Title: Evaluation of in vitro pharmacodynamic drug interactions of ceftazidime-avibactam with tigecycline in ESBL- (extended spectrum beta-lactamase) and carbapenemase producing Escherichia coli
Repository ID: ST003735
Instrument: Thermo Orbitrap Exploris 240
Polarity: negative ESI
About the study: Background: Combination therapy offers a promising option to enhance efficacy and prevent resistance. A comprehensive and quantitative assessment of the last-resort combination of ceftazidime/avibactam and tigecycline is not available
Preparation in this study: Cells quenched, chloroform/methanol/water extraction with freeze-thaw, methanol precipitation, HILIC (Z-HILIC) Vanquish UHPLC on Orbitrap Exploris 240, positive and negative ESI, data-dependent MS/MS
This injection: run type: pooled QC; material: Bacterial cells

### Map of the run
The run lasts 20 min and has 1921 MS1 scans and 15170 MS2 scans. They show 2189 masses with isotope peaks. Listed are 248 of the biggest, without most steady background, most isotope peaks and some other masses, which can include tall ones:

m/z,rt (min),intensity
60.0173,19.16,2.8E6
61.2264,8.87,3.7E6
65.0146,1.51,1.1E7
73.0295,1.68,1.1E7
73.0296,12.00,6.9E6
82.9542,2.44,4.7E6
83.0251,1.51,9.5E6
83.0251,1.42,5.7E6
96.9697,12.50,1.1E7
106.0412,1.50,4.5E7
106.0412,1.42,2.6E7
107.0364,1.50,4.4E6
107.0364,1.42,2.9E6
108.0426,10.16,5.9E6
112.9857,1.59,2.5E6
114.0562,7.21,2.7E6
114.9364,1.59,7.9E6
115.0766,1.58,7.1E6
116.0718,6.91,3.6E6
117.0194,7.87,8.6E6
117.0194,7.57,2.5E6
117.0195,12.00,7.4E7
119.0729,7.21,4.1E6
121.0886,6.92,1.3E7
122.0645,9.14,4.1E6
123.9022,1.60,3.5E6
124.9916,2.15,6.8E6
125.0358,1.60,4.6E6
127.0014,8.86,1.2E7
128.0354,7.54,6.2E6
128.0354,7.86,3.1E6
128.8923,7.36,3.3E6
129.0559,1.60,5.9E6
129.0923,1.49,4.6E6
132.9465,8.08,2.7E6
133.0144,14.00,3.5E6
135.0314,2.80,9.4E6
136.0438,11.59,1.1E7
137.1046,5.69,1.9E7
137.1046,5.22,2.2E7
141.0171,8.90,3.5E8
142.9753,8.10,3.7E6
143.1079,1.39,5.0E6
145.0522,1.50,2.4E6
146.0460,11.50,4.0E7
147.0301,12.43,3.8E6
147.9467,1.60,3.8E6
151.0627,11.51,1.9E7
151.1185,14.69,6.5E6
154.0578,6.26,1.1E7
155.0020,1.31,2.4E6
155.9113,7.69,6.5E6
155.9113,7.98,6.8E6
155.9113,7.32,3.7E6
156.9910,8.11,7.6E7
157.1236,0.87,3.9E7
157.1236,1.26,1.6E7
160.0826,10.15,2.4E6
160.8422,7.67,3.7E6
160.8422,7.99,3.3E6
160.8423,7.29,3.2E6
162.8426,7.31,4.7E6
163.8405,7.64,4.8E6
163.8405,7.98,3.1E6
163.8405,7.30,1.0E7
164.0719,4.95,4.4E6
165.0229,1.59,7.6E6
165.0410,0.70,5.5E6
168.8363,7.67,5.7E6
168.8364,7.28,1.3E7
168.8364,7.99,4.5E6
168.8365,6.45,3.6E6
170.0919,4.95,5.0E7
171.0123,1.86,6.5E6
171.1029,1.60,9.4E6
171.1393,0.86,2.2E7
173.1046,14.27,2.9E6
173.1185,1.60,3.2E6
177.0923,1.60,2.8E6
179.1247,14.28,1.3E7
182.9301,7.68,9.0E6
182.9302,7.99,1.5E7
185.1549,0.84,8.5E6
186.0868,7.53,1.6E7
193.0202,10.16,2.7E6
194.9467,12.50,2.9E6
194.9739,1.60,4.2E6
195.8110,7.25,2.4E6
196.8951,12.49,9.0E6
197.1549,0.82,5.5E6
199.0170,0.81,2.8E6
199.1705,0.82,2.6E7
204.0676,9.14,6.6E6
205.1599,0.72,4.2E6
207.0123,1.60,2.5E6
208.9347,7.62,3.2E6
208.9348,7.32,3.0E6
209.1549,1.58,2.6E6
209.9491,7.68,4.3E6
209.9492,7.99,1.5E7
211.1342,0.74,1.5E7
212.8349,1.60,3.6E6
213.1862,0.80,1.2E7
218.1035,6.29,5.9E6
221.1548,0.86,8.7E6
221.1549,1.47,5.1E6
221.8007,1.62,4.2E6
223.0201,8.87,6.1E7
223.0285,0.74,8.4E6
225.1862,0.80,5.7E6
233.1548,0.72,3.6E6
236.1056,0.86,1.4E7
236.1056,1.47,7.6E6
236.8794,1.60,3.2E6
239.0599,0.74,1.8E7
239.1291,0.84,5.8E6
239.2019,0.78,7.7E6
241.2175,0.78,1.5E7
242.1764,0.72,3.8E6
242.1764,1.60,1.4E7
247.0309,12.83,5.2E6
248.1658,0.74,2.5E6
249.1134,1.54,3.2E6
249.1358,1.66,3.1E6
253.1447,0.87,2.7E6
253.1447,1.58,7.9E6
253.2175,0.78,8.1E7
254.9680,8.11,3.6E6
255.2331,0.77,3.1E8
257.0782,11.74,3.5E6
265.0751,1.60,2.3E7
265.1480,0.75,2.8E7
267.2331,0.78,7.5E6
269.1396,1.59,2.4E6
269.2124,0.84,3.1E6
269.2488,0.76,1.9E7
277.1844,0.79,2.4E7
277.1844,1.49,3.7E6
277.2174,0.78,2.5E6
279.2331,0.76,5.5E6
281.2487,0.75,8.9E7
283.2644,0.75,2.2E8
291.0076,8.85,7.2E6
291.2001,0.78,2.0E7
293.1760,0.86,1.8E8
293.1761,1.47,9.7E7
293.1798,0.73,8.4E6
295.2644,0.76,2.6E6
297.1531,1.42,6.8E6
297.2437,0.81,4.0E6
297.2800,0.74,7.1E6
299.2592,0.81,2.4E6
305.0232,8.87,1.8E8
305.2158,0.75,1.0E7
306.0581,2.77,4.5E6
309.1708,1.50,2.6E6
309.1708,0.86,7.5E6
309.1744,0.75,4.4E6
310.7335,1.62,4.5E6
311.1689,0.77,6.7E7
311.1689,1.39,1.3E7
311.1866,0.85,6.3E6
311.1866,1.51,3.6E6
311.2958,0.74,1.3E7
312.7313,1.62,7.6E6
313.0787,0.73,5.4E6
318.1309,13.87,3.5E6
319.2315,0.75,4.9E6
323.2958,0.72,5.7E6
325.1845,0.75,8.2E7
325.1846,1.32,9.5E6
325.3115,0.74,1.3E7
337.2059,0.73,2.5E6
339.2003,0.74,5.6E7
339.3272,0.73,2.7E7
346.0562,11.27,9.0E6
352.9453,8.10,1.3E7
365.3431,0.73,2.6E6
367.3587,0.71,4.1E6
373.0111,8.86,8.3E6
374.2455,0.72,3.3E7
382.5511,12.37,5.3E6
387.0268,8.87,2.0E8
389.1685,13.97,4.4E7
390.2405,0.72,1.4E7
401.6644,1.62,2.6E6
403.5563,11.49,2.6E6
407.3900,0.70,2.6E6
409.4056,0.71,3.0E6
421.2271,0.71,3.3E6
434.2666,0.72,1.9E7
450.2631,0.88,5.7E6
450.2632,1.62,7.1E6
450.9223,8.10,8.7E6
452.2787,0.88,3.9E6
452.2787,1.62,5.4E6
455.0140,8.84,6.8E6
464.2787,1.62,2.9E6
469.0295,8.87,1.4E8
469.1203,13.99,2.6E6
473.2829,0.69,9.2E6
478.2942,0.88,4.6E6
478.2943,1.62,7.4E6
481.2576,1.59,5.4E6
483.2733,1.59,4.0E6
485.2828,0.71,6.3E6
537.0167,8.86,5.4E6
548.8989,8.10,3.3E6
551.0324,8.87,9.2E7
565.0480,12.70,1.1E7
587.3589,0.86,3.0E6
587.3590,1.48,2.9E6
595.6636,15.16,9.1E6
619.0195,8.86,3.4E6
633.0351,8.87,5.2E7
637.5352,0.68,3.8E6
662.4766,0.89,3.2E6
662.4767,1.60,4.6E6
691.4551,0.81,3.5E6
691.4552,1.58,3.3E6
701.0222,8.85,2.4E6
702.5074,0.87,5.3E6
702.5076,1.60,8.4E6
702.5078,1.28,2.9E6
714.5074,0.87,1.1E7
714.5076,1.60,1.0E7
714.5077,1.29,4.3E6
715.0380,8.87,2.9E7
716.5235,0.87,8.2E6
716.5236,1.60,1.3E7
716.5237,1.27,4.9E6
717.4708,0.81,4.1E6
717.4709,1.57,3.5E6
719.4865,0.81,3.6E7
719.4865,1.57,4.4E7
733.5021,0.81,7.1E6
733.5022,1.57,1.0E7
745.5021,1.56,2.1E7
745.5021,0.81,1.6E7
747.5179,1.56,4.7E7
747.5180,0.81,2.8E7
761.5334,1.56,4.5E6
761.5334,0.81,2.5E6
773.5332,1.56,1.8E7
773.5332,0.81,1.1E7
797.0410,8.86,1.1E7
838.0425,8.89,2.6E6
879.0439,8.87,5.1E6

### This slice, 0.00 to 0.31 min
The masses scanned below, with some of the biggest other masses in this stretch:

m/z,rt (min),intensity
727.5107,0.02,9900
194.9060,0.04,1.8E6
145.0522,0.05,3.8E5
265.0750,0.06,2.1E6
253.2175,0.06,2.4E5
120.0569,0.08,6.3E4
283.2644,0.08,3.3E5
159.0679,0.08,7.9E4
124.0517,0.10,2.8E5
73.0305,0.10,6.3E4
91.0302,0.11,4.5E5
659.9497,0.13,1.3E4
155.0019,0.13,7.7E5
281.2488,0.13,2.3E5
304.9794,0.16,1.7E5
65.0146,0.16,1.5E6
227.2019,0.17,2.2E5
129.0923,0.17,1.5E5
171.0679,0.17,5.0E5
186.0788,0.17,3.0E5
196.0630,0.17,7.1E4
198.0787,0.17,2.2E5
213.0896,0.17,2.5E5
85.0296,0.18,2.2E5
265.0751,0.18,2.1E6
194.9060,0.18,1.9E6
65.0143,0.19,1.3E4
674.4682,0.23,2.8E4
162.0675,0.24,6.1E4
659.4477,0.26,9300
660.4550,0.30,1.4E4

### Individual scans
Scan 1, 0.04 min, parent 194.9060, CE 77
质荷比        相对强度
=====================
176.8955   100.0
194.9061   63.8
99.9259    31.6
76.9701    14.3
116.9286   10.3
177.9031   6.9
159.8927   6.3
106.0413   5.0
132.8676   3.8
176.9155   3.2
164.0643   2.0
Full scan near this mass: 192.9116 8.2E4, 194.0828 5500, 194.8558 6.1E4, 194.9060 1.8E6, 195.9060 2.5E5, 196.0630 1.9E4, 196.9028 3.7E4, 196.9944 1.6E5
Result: Reads as inorganic or metal-containing ion.

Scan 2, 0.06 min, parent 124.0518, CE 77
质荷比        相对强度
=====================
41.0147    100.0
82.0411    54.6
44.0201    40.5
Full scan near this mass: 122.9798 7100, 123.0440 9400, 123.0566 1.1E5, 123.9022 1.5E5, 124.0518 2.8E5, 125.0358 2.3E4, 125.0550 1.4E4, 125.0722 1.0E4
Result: Likely formula C5H7N3O ([M-H]-, ion C5H6N3O-).
Assigned peaks: 82.0411 = C3H4N3- loss of C2H2O

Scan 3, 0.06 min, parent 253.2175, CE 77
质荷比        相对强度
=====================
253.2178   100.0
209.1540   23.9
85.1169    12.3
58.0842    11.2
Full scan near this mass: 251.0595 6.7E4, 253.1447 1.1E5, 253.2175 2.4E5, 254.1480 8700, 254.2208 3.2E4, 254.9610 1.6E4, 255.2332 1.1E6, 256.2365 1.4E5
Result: A weak lead: FA 16:1, C16H30O2, [M-H]-.
Assigned peaks: 209.1540 = C13H21O2- loss of C3H8; 253.2178 = C16H29O2- (precursor)

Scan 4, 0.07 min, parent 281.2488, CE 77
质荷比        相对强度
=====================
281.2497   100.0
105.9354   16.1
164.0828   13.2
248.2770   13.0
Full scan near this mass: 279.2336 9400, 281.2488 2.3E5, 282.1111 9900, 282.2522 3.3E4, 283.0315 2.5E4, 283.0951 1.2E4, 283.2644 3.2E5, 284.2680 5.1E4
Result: Ion formula C18H33O2-; adduct and structure open.

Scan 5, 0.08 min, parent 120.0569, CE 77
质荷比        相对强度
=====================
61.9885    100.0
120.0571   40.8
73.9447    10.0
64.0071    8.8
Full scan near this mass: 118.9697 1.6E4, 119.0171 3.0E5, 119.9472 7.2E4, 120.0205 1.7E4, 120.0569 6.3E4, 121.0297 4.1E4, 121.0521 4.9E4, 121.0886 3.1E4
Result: Ion formula C6H6N3-; adduct and structure open. A better scan would help confirm this. Much of the strong signal is not assigned to this ion. The spectrum may be mixed.

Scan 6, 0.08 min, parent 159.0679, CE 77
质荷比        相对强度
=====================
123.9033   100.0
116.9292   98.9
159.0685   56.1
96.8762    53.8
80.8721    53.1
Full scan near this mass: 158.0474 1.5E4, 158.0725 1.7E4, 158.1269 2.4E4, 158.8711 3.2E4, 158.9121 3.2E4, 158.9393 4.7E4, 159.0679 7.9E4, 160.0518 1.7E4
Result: Ion formula probably C8H7N4-. Much of the strong signal is not assigned to this ion. The spectrum may be mixed.

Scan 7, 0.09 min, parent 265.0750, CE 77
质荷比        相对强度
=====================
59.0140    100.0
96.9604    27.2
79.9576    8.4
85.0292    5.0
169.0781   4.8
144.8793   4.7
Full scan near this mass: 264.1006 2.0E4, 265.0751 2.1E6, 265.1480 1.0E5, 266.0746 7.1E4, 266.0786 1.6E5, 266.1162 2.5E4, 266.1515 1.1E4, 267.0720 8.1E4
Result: Ion formula probably C10H17O6S-. A better scan would help confirm this.
Assigned peaks: 59.0140 = C2H3O2-; 85.0292 = C4H5O2- loss of C6H12O4S; 96.9604 = HO4S- loss of C10H16O2

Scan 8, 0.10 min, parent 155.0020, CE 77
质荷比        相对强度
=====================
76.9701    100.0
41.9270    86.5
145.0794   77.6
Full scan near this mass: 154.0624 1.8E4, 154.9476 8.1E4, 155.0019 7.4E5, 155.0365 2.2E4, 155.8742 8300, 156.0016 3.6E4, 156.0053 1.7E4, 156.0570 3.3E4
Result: Ion formula probably C3H7O5S-.

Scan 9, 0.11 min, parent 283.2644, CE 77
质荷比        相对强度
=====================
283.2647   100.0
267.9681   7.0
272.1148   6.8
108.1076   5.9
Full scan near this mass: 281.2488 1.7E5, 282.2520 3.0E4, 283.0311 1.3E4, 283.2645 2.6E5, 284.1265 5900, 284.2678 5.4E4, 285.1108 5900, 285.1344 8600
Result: Ion formula C18H35O2-; adduct and structure open.

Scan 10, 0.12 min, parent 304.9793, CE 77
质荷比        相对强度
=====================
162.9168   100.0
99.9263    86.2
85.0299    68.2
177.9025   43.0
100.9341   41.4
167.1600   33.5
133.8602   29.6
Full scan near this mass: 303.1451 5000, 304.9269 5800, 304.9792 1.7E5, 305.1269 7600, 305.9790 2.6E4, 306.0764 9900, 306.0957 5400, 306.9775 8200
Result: Reads as inorganic or metal-containing ion.

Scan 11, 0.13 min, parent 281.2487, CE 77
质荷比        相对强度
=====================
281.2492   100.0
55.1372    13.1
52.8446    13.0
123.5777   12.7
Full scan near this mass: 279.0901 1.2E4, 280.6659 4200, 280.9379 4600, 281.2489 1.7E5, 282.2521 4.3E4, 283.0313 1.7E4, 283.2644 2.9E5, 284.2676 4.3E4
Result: Ion formula C18H33O2-; adduct and structure open. A better scan would help confirm this.

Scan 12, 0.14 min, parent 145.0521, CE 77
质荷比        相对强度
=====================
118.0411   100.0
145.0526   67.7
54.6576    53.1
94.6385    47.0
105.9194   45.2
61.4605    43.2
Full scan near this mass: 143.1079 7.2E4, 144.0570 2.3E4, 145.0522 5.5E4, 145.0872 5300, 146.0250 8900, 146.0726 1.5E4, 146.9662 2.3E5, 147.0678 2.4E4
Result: Ion formula C7H5N4-; adduct and structure open. A better scan would help confirm this. Much of the strong signal is not assigned to this ion.

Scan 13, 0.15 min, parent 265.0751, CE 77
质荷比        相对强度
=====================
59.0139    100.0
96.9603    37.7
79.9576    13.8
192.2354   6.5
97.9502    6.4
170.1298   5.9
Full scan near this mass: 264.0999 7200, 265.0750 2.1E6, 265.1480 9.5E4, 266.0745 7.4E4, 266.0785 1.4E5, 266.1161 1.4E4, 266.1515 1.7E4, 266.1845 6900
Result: Ion formula probably C10H17O6S-. A better scan would help confirm this.
Assigned peaks: 59.0139 = C2H3O2-; 96.9603 = HO4S- loss of C10H16O2

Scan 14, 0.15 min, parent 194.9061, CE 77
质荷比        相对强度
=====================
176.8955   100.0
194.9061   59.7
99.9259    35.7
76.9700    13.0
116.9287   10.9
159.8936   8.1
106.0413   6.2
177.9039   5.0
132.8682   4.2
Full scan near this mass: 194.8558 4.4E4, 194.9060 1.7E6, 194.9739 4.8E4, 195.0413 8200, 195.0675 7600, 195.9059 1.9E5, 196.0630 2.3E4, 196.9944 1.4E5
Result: Reads as inorganic or metal-containing ion.

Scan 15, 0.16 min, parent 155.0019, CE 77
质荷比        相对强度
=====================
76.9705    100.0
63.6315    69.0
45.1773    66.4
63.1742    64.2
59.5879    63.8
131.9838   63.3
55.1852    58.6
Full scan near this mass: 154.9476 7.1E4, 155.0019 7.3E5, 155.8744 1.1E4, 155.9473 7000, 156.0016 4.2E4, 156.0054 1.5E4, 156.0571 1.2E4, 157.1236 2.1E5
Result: Ion formula C3H7O5S-; adduct and structure open. A better scan would help confirm this.

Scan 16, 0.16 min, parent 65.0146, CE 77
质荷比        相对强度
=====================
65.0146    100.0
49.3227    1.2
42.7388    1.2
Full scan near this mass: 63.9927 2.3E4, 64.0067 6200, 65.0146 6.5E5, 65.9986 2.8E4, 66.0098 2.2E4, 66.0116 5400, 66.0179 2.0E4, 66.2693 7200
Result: Ion formula C3HN2-; adduct and structure open. A better scan would help confirm this.

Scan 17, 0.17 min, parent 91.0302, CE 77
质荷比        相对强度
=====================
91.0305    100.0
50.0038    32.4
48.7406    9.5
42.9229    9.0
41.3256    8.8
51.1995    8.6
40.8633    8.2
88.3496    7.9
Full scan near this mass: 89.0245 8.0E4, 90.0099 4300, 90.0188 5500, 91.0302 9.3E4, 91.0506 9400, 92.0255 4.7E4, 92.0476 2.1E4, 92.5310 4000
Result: Ion formula C5H3N2-; adduct and structure open. A better scan would help confirm this.

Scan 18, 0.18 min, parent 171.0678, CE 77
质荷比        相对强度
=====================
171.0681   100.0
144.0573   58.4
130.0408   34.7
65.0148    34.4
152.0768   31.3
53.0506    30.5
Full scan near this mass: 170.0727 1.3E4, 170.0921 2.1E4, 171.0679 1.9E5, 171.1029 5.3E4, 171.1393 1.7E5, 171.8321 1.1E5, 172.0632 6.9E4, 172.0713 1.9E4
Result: Likely formula C9H8N4 ([M-H]-, ion C9H7N4-). The spectrum may be mixed.
Candidates for C9H8N4 [M-H]-, with the chance of each: 7% C=C1CC(C)=NC(C#N)=C(C#N)N1; 5% 2-[5-(1H-pyrrol-2-yl)-1H-imidazol-2-yl]acetonitrile, N#CCc1ncc(-c2ccc[nH]2)[nH]1; 4% 2-[2-(2H-pyrrol-3-yl)-1H-imidazol-5-yl]acetonitrile, N#CCc1cnc(C2=CC=NC2)[nH]1; 84% not listed
Assigned peaks: 65.0148 = C3HN2- loss of C6H6N2; 130.0408 = C7H4N3- loss of C2H3N; 144.0573 = C8H6N3- loss of HCN; 171.0681 = C9H7N4- (precursor)

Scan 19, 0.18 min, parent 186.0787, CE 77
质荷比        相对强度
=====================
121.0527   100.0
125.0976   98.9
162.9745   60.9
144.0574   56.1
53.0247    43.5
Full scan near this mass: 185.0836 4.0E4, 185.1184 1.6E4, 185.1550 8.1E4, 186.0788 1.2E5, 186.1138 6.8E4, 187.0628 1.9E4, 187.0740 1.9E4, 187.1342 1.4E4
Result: Likely formula C9H9N5 ([M-H]-, ion C9H8N5-).

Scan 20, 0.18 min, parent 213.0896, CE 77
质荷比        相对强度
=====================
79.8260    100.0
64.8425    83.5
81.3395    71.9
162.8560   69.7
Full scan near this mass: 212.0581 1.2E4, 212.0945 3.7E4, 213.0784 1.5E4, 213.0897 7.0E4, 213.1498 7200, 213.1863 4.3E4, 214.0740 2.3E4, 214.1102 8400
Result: Ion formula probably C10H9N6-. A better scan would help confirm this. Much of the strong signal is not assigned to this ion. The spectrum may be mixed.

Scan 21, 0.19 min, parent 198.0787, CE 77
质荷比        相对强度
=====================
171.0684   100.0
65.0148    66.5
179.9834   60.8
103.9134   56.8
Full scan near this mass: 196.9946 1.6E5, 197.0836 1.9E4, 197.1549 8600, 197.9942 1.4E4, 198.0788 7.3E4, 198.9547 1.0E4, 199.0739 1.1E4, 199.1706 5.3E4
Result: Likely formula C10H9N5 ([M-H]-, ion C10H8N5-).
Assigned peaks: 65.0148 = C3HN2- loss of C7H7N3; 171.0684 = C9H7N4- loss of HCN

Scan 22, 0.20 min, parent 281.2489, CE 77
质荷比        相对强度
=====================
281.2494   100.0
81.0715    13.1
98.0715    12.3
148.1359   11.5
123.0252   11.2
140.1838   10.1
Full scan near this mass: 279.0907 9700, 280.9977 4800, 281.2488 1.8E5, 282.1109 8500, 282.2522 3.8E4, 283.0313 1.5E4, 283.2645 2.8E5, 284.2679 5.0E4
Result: Ion formula C18H33O2-; adduct and structure open.

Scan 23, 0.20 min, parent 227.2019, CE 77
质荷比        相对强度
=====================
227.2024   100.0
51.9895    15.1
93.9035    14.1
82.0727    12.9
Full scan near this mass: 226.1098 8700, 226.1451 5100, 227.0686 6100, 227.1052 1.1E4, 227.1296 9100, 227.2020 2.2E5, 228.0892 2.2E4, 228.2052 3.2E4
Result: Ion formula C14H27O2-; adduct and structure open.

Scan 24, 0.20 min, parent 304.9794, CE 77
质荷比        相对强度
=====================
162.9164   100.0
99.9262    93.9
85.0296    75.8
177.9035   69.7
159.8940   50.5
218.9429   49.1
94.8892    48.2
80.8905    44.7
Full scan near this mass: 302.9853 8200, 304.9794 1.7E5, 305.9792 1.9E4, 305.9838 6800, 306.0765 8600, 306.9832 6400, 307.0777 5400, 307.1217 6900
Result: Reads as inorganic or metal-containing ion.

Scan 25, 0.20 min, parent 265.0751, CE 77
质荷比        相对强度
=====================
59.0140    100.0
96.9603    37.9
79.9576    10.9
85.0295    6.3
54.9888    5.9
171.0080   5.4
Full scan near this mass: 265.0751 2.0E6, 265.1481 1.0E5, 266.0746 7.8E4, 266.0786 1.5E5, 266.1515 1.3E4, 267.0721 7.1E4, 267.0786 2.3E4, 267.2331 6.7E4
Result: Ion formula C10H17O6S-; adduct and structure open. A better scan would help confirm this.
Assigned peaks: 59.0140 = C2H3O2-; 85.0295 = C4H5O2- loss of C6H12O4S; 96.9603 = HO4S- loss of C10H16O2

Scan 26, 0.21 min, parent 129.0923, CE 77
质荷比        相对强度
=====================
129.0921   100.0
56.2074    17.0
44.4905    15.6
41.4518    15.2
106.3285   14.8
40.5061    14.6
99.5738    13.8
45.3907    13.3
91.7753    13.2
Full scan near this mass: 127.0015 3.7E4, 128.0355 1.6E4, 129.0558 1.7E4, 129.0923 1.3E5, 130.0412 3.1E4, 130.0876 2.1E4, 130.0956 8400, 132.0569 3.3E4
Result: Ion formula C7H13O2-; adduct and structure open. A better scan would help confirm this. Much of the strong signal is not assigned to this ion.

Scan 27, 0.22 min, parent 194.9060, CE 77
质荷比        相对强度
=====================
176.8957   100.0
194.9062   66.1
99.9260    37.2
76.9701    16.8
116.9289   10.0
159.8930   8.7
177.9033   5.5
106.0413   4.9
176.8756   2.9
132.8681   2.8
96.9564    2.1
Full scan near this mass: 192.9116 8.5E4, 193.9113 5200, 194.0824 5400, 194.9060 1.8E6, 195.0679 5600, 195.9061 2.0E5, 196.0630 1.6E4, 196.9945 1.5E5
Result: Reads as inorganic or metal-containing ion.

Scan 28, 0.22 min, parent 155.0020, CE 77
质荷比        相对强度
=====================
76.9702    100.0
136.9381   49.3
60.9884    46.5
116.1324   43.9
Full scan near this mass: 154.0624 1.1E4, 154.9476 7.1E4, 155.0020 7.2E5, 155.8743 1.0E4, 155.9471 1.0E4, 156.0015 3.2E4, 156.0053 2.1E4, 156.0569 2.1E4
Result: Ion formula probably C3H7O5S-.

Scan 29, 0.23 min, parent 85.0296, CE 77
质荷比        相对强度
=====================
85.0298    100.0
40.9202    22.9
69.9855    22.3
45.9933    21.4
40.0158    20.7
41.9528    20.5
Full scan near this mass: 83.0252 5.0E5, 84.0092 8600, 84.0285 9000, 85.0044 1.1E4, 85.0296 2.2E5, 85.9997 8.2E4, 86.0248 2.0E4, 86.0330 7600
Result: Ion formula probably C4H5O2-.

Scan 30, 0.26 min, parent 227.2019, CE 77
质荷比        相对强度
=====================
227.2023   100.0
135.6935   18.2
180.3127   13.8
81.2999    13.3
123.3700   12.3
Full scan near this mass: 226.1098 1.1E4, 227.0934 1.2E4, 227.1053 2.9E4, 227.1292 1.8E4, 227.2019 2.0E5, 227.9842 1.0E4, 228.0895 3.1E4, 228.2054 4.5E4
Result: Ion formula C14H27O2-; adduct and structure open. A better scan would help confirm this.

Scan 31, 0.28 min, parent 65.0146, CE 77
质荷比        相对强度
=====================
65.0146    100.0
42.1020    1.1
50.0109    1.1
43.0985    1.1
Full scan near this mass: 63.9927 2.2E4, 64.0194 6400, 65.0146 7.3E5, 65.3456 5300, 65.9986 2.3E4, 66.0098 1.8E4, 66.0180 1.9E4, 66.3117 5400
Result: Ion formula C3HN2-; adduct and structure open. A better scan would help confirm this.

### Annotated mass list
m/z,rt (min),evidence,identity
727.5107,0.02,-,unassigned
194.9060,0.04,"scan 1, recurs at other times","probably an inorganic or metal-containing ion (perhaps background, or a peak's tail)"
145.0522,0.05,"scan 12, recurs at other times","probably C7H5N4- (the spectrum may be mixed) (perhaps background, or a peak's tail)"
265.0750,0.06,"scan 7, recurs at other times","tentatively C10H17O6S- (perhaps background, or a peak's tail)"
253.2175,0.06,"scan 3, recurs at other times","tentatively FA 16:1, C16H30O2 [M-H]- (perhaps background, or a peak's tail)"
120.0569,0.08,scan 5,probably C6H6N3- (the spectrum may be mixed)
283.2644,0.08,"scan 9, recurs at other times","probably C18H35O2- (perhaps background, or a peak's tail)"
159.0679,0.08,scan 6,tentatively C8H7N4- (the spectrum may be mixed)
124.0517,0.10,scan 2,probably C5H7N3O [M-H]-
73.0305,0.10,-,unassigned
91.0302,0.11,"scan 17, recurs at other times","probably C5H3N2- (perhaps background, or a peak's tail)"
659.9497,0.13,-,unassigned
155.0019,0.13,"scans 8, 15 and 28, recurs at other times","tentatively C3H7O5S- (perhaps background, or a peak's tail)"
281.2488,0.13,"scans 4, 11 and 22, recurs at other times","probably C18H33O2- (perhaps background, or a peak's tail)"
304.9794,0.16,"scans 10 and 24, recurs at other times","probably an inorganic or metal-containing ion (perhaps background, or a peak's tail)"
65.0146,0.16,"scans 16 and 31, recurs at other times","probably C3HN2- (perhaps background, or a peak's tail)"
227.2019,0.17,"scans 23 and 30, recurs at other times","probably C14H27O2- (perhaps background, or a peak's tail)"
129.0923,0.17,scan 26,probably C7H13O2- (the spectrum may be mixed)
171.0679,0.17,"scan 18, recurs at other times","probably C9H8N4 [M-H]- (the spectrum may be mixed) (perhaps background, or a peak's tail)"
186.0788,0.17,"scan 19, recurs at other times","probably C9H9N5 [M-H]- (perhaps background, or a peak's tail)"
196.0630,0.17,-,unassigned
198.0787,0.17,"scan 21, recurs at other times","probably C10H9N5 [M-H]- (perhaps background, or a peak's tail)"
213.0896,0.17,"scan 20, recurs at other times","tentatively C10H9N6- (the spectrum may be mixed) (perhaps background, or a peak's tail)"
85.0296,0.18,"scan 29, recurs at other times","tentatively C4H5O2- (perhaps background, or a peak's tail)"
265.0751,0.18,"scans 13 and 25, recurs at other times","tentatively C10H17O6S- (perhaps background, or a peak's tail)"
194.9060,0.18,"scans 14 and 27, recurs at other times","probably an inorganic or metal-containing ion (perhaps background, or a peak's tail)"
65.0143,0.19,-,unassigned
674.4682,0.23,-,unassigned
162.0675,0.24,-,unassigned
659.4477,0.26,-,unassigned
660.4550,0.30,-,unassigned